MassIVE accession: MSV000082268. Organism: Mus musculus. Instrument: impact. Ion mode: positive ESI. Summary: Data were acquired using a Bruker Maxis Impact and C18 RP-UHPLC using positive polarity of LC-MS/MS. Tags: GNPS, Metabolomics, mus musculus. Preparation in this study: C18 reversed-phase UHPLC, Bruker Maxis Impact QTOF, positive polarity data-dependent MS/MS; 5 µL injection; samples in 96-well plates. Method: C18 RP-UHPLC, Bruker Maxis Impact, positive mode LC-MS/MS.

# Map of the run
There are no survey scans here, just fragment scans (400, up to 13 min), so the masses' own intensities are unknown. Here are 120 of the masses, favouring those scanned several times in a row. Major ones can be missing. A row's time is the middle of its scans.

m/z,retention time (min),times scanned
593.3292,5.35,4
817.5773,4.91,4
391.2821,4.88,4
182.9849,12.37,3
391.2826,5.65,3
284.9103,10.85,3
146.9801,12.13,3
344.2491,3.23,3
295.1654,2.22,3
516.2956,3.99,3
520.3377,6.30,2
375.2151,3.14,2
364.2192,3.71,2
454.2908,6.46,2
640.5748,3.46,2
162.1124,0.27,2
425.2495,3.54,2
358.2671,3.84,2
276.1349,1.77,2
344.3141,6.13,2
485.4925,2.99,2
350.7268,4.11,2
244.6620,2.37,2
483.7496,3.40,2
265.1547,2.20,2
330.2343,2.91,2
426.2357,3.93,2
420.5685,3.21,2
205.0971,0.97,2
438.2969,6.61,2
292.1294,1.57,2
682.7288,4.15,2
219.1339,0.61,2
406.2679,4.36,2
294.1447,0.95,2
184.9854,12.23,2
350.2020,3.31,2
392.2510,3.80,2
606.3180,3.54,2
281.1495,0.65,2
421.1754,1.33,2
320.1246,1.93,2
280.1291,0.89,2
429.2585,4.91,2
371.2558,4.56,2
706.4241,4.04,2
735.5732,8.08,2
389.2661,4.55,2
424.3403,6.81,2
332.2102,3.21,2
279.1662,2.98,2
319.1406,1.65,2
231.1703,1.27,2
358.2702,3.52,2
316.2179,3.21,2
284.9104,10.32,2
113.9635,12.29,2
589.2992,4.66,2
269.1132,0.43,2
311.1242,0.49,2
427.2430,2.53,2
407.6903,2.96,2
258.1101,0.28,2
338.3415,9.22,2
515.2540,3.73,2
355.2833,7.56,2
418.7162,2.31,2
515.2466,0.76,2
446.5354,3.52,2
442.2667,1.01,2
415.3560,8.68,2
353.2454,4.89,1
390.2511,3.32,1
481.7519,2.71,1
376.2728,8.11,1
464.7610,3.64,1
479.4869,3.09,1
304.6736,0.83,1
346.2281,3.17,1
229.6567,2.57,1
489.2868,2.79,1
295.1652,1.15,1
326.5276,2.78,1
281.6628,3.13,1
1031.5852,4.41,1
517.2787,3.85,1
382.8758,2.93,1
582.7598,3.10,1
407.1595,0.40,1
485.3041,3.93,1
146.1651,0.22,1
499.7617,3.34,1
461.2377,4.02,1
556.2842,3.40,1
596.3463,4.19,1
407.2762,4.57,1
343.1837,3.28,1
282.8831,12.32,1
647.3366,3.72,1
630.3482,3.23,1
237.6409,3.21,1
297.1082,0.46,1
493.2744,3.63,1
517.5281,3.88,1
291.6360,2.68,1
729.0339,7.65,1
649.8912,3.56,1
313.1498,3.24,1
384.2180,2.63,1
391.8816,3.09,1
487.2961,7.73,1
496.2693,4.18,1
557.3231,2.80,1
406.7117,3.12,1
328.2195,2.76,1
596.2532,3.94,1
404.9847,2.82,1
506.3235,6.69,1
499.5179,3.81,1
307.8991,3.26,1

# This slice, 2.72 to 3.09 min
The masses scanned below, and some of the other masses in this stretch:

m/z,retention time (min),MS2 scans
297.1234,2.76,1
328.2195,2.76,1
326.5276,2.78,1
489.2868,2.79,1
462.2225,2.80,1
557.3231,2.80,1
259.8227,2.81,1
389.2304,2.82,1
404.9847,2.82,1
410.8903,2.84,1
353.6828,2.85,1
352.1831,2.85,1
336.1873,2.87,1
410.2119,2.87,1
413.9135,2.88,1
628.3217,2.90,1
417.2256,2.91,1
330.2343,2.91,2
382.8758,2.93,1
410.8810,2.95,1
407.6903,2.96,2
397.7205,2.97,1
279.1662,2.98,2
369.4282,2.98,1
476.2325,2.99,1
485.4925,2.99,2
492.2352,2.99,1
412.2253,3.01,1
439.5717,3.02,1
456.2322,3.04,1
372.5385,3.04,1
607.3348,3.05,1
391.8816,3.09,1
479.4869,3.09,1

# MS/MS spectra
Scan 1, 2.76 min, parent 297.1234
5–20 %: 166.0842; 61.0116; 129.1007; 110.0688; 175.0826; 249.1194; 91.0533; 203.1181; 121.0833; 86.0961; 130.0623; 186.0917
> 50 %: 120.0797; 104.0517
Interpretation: [M+H]+ of C14H20N2O3S; a weak lead is H-Met-Phe-OH, CSCCC(N)C(=O)NC(Cc1ccccc1)C(=O)O or something close to it. Confidence 0.67.
Fragment ions: 61.0116 C2H5S+; 86.0961 C5H12N+; 91.0533 C7H7+; 104.0517 C4H10NS+ (loss of C10H11NO3); 166.0842 C9H12NO2+ (loss of C5H9NOS); 249.1194 C13H17N2O3+ (loss of CH4S)

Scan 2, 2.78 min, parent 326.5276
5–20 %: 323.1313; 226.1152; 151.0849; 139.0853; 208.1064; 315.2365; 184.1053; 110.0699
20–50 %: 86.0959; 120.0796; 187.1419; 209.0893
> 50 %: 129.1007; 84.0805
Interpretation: Small ions: 86.0959 C5H12N+, 84.0805 C5H10N+.

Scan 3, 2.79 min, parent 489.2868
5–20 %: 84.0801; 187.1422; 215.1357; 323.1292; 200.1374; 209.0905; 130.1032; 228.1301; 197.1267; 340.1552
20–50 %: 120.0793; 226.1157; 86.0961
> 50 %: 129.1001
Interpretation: Small ions: 86.0961 C5H12N+, 84.0801 C5H10N+.

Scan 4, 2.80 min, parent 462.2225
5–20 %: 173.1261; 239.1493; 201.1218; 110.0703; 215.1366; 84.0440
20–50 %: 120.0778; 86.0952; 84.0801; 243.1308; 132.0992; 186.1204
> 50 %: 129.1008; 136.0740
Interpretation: Small ions: 86.0952 C5H12N+, 84.0801 C5H10N+.

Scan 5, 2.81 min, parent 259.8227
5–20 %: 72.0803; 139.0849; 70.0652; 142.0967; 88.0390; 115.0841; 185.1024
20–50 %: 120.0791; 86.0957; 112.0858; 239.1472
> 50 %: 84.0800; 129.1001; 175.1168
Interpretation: No annotation.

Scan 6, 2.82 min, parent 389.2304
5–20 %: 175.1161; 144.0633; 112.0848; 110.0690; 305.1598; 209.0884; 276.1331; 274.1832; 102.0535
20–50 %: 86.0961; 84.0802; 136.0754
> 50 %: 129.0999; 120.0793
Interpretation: Small ions: 102.0535 C4H8NO2+, 86.0961 C5H12N+, 84.0802 C5H10N+.

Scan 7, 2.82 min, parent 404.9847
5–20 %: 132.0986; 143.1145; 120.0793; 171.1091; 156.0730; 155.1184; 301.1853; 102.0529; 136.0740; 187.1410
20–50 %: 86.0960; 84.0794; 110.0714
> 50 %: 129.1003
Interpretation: Small ions: 102.0529 C4H8NO2+, 86.0960 C5H12N+, 84.0794 C5H10N+.

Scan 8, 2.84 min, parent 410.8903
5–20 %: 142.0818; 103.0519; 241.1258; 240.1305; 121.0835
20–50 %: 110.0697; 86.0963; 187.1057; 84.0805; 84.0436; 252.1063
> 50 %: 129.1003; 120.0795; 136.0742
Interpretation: Small ions: 86.0963 C5H12N+, 84.0805 C5H10N+.

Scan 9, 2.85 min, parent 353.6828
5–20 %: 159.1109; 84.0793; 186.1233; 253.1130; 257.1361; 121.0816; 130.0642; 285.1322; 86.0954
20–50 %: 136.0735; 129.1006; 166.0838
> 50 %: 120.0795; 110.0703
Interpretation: Small ions: 86.0954 C5H12N+, 84.0793 C5H10N+.

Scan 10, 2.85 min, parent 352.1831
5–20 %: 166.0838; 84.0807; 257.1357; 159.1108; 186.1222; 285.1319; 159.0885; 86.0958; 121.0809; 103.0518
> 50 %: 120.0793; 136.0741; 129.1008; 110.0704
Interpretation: [M+H]+ of C17H25N3O5; a weak lead is Tyr-Leu-Gly, CC(C)CC(NC(=O)C(N)Cc1ccc(O)cc1)C(=O)NCC(=O)O or something close to it. A better scan would help confirm this. Confidence 0.51.
Fragment ions: 84.0807 C5H10N+; 86.0958 C5H12N+; 103.0518 C8H7+; 110.0704 C5H8N3+; 136.0741 C8H10NO+; 159.1108 C7H15N2O2+ (loss of C10H11NO3); 166.0838 C9H12NO2+ (loss of C8H14N2O3); 186.1222 C8H16N3O2+ (loss of C9H10O3); 257.1357 C13H21O5+ (loss of C4H5N3)
Candidates for C17H25N3O5 [M+H]+, with the chance of each: Tyr-Leu-Gly, CC(C)CC(NC(=O)C(N)Cc1ccc(O)cc1)C(=O)NCC(=O)O 14%; Tyr-Ile-Gly, CCC(C)C(NC(=O)C(N)Cc1ccc(O)cc1)C(=O)NCC(=O)O 4%; not listed 82%

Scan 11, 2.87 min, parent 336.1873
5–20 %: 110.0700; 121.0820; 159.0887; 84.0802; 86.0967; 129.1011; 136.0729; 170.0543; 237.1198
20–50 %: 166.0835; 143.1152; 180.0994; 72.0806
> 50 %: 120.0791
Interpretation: [M+H]+ of C17H25N3O4; a weak lead is Val-Ala-Phe, CC(NC(=O)C(N)C(C)C)C(=O)NC(Cc1ccccc1)C(=O)O or something close to it. Confidence 0.54. Likely class: Polypeptides.
Fragment ions: 72.0806 C4H10N+; 84.0802 C5H10N+; 86.0967 C5H12N+; 110.0700 C5H8N3+; 166.0835 C9H12NO2+ (loss of C8H14N2O2); 170.0543 C6H8N3O3+ (loss of C11H18O); 180.0994 C10H14NO2+ (loss of C7H12N2O2); 237.1198 C12H17N2O3+ (loss of C5H9NO)

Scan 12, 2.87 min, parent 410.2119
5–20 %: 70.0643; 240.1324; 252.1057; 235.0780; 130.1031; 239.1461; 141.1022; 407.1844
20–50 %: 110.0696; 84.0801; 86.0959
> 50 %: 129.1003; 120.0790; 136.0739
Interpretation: Small ions: 86.0959 C5H12N+, 84.0801 C5H10N+, 70.0643 C4H8N+. Candidate ion formulas, none certain: C16H32N3O9+ 0.17.

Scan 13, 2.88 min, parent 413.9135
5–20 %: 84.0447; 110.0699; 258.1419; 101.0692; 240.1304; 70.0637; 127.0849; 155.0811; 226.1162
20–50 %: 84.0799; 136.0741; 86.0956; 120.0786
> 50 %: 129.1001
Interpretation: Small ions: 101.0692 C4H9N2O+, 86.0956 C5H12N+, 84.0799 C5H10N+, 84.0447 C4H6NO+, 70.0637 C4H8N+.

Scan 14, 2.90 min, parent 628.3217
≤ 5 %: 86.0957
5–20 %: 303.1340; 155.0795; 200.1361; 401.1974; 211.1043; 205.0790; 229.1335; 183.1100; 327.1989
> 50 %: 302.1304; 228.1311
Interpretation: C27H46N7O10+; most likely C27H45N7O10 as [M+H]+. No structure assigned. A better scan would help confirm this. Confidence 0.87.
Fragment ions: 86.0957 C5H12N+

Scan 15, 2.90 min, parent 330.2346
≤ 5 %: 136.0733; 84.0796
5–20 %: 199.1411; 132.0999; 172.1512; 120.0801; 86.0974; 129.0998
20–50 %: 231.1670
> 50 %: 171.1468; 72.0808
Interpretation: C16H32N3O4+; most likely C16H31N3O4 as [M+H]+. No structure assigned. Confidence 0.95.
Fragment ions: 72.0808 C4H10N+; 84.0796 C5H10N+; 86.0974 C5H12N+; 132.0999 C6H14NO2+ (loss of C10H18N2O2); 136.0733 C8H10NO+; 171.1468 C9H19N2O+ (loss of C7H13NO3); 199.1411 C10H19N2O2+ (loss of C6H13NO2); 231.1670 C11H23N2O3+ (loss of C5H9NO)
Candidates for C16H31N3O4 [M+H]+, with the chance of each: Val-Val-Leu, CC(C)CC(NC(=O)C(NC(=O)C(N)C(C)C)C(C)C)C(=O)O 29%; Val-Val-Ile, CCC(C)C(NC(=O)C(NC(=O)C(N)C(C)C)C(C)C)C(=O)O 18%; not listed 53%

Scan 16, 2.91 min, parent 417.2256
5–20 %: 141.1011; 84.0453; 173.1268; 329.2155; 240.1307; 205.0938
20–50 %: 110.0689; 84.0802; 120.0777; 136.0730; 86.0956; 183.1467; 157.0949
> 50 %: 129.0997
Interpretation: Small ions: 86.0956 C5H12N+, 84.0802 C5H10N+, 84.0453 C4H6NO+.

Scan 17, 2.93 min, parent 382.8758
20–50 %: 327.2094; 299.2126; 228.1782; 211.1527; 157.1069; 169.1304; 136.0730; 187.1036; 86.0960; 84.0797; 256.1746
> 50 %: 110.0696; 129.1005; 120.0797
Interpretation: Small ions: 86.0960 C5H12N+, 84.0797 C5H10N+.

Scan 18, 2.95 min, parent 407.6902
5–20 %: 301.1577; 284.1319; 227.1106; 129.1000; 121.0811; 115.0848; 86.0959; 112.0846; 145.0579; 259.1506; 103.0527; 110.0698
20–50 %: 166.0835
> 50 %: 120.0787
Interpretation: Small ions: 115.0848 C5H11N2O+, 86.0959 C5H12N+.

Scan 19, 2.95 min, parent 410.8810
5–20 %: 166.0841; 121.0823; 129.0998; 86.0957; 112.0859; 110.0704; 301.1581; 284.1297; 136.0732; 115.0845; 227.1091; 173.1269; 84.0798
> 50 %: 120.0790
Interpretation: Small ions: 115.0845 C5H11N2O+, 86.0957 C5H12N+, 84.0798 C5H10N+.

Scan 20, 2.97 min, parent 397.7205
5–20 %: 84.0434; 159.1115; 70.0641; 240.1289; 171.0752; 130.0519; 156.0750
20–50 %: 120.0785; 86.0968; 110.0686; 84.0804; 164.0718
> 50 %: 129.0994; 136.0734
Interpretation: Small ions: 86.0968 C5H12N+, 84.0804 C5H10N+, 70.0641 C4H8N+.

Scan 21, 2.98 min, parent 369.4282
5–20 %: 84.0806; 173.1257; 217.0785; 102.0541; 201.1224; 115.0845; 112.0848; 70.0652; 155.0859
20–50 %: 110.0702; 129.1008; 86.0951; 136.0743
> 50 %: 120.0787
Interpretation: Small ions: 115.0845 C5H11N2O+, 102.0541 C4H8NO2+, 86.0951 C5H12N+, 84.0806 C5H10N+, 70.0652 C4H8N+.

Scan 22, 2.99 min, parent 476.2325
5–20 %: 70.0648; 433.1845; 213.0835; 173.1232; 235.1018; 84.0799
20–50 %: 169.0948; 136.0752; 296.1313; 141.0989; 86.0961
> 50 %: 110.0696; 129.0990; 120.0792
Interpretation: Small ions: 86.0961 C5H12N+, 84.0799 C5H10N+, 70.0648 C4H8N+.

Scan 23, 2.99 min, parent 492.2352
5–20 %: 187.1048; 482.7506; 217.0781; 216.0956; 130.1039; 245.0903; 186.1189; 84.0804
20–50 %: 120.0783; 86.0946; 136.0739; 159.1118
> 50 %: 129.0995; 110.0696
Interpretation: Small ions: 86.0946 C5H12N+, 84.0804 C5H10N+.

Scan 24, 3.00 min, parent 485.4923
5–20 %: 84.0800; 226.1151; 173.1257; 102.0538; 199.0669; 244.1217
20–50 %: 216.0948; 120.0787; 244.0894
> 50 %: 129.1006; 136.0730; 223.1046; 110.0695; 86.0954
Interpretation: Small ions: 102.0538 C4H8NO2+, 86.0954 C5H12N+, 84.0800 C5H10N+.

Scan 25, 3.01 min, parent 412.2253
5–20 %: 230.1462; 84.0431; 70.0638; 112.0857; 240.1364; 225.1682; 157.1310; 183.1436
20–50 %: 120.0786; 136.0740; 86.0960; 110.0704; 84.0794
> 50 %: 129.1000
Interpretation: Small ions: 86.0960 C5H12N+, 84.0794 C5H10N+, 70.0638 C4H8N+. Candidate ion formulas, none certain: C20H34N3O4S+ 0.15.

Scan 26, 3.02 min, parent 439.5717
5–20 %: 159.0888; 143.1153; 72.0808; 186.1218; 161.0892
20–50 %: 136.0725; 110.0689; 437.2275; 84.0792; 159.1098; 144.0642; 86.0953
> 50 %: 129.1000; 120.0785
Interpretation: Small ions: 86.0953 C5H12N+, 84.0792 C5H10N+, 72.0808 C4H10N+.

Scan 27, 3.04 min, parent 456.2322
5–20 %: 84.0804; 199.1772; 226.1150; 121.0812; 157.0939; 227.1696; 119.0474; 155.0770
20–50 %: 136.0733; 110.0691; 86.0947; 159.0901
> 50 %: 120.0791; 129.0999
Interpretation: Small ions: 86.0947 C5H12N+, 84.0804 C5H10N+.

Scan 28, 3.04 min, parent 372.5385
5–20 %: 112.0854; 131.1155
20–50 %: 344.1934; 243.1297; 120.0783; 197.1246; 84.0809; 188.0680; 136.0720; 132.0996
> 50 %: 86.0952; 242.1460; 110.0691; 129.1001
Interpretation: Small ions: 86.0952 C5H12N+, 84.0809 C5H10N+.

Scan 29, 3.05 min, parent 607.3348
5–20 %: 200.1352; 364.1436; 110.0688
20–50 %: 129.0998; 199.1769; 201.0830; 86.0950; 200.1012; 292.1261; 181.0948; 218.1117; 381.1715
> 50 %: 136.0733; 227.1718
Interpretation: Ion formula probably C29H47N6O8+. A better scan would help confirm this. Confidence 0.69.
Fragment ions: 86.0950 C5H12N+; 110.0688 C5H8N3+; 200.1012 C8H14N3O3+; 218.1117 C8H16N3O4+; 227.1718 C12H23N2O2+; 364.1436 C12H22N5O8+
Candidates for C29H46N6O8 [M+H]+, with the chance of each: CCC(C)C(NC(=O)C(N)CC(C)C)C(=O)NC(Cc1ccc(O)cc1)C(=O)NC(CCC(N)=O)C(=O)NC(C)C(=O)O (in silico) 7%; CC(C)CC(N)C(=O)NC(CC(C)C)C(=O)NC(CCC(N)=O)C(=O)NC(C)C(=O)NC(Cc1ccc(O)cc1)C(=O)O 5%; not listed 88%

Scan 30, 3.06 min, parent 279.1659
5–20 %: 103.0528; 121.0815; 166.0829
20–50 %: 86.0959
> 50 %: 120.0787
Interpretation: [M+H]+ of C15H22N2O3; a weak lead is H-Phe-Leu-OH, CC(C)CC(NC(=O)C(N)Cc1ccccc1)C(=O)O or something close to it. Confidence 0.55.
Fragment ions: 86.0959 C5H12N+ (loss of C10H11NO3); 103.0528 C8H7+ (loss of C7H16N2O3)

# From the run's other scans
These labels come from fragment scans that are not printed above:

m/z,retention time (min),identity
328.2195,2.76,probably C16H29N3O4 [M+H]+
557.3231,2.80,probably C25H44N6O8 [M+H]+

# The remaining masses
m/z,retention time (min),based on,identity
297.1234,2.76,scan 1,"tentatively H-Met-Phe-OH or an isomer, C14H20N2O3S [M+H]+"
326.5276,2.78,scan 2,unknown
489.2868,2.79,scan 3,unknown
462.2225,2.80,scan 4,unknown
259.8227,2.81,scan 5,unknown
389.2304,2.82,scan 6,unknown
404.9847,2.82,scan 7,unknown
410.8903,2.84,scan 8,unknown
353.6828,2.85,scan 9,unknown
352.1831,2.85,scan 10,"tentatively Tyr-Leu-Gly or an isomer, C17H25N3O5 [M+H]+"
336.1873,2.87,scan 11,"tentatively Val-Ala-Phe or an isomer, C17H25N3O4 [M+H]+"
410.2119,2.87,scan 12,unknown
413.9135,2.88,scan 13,unknown
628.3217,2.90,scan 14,probably C27H45N7O10 [M+H]+
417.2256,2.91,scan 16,unknown
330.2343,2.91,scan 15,probably C16H31N3O4 [M+H]+
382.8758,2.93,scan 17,unknown
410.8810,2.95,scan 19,unknown
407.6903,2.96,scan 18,unknown
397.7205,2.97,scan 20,unknown
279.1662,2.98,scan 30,"tentatively H-Phe-Leu-OH or an isomer, C15H22N2O3 [M+H]+"
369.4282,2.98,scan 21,unknown
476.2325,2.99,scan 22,unknown
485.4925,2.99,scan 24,unknown
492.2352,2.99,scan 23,unknown
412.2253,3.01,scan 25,unknown
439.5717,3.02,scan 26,unknown
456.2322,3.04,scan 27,unknown
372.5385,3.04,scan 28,unknown
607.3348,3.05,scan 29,tentatively C29H47N6O8+
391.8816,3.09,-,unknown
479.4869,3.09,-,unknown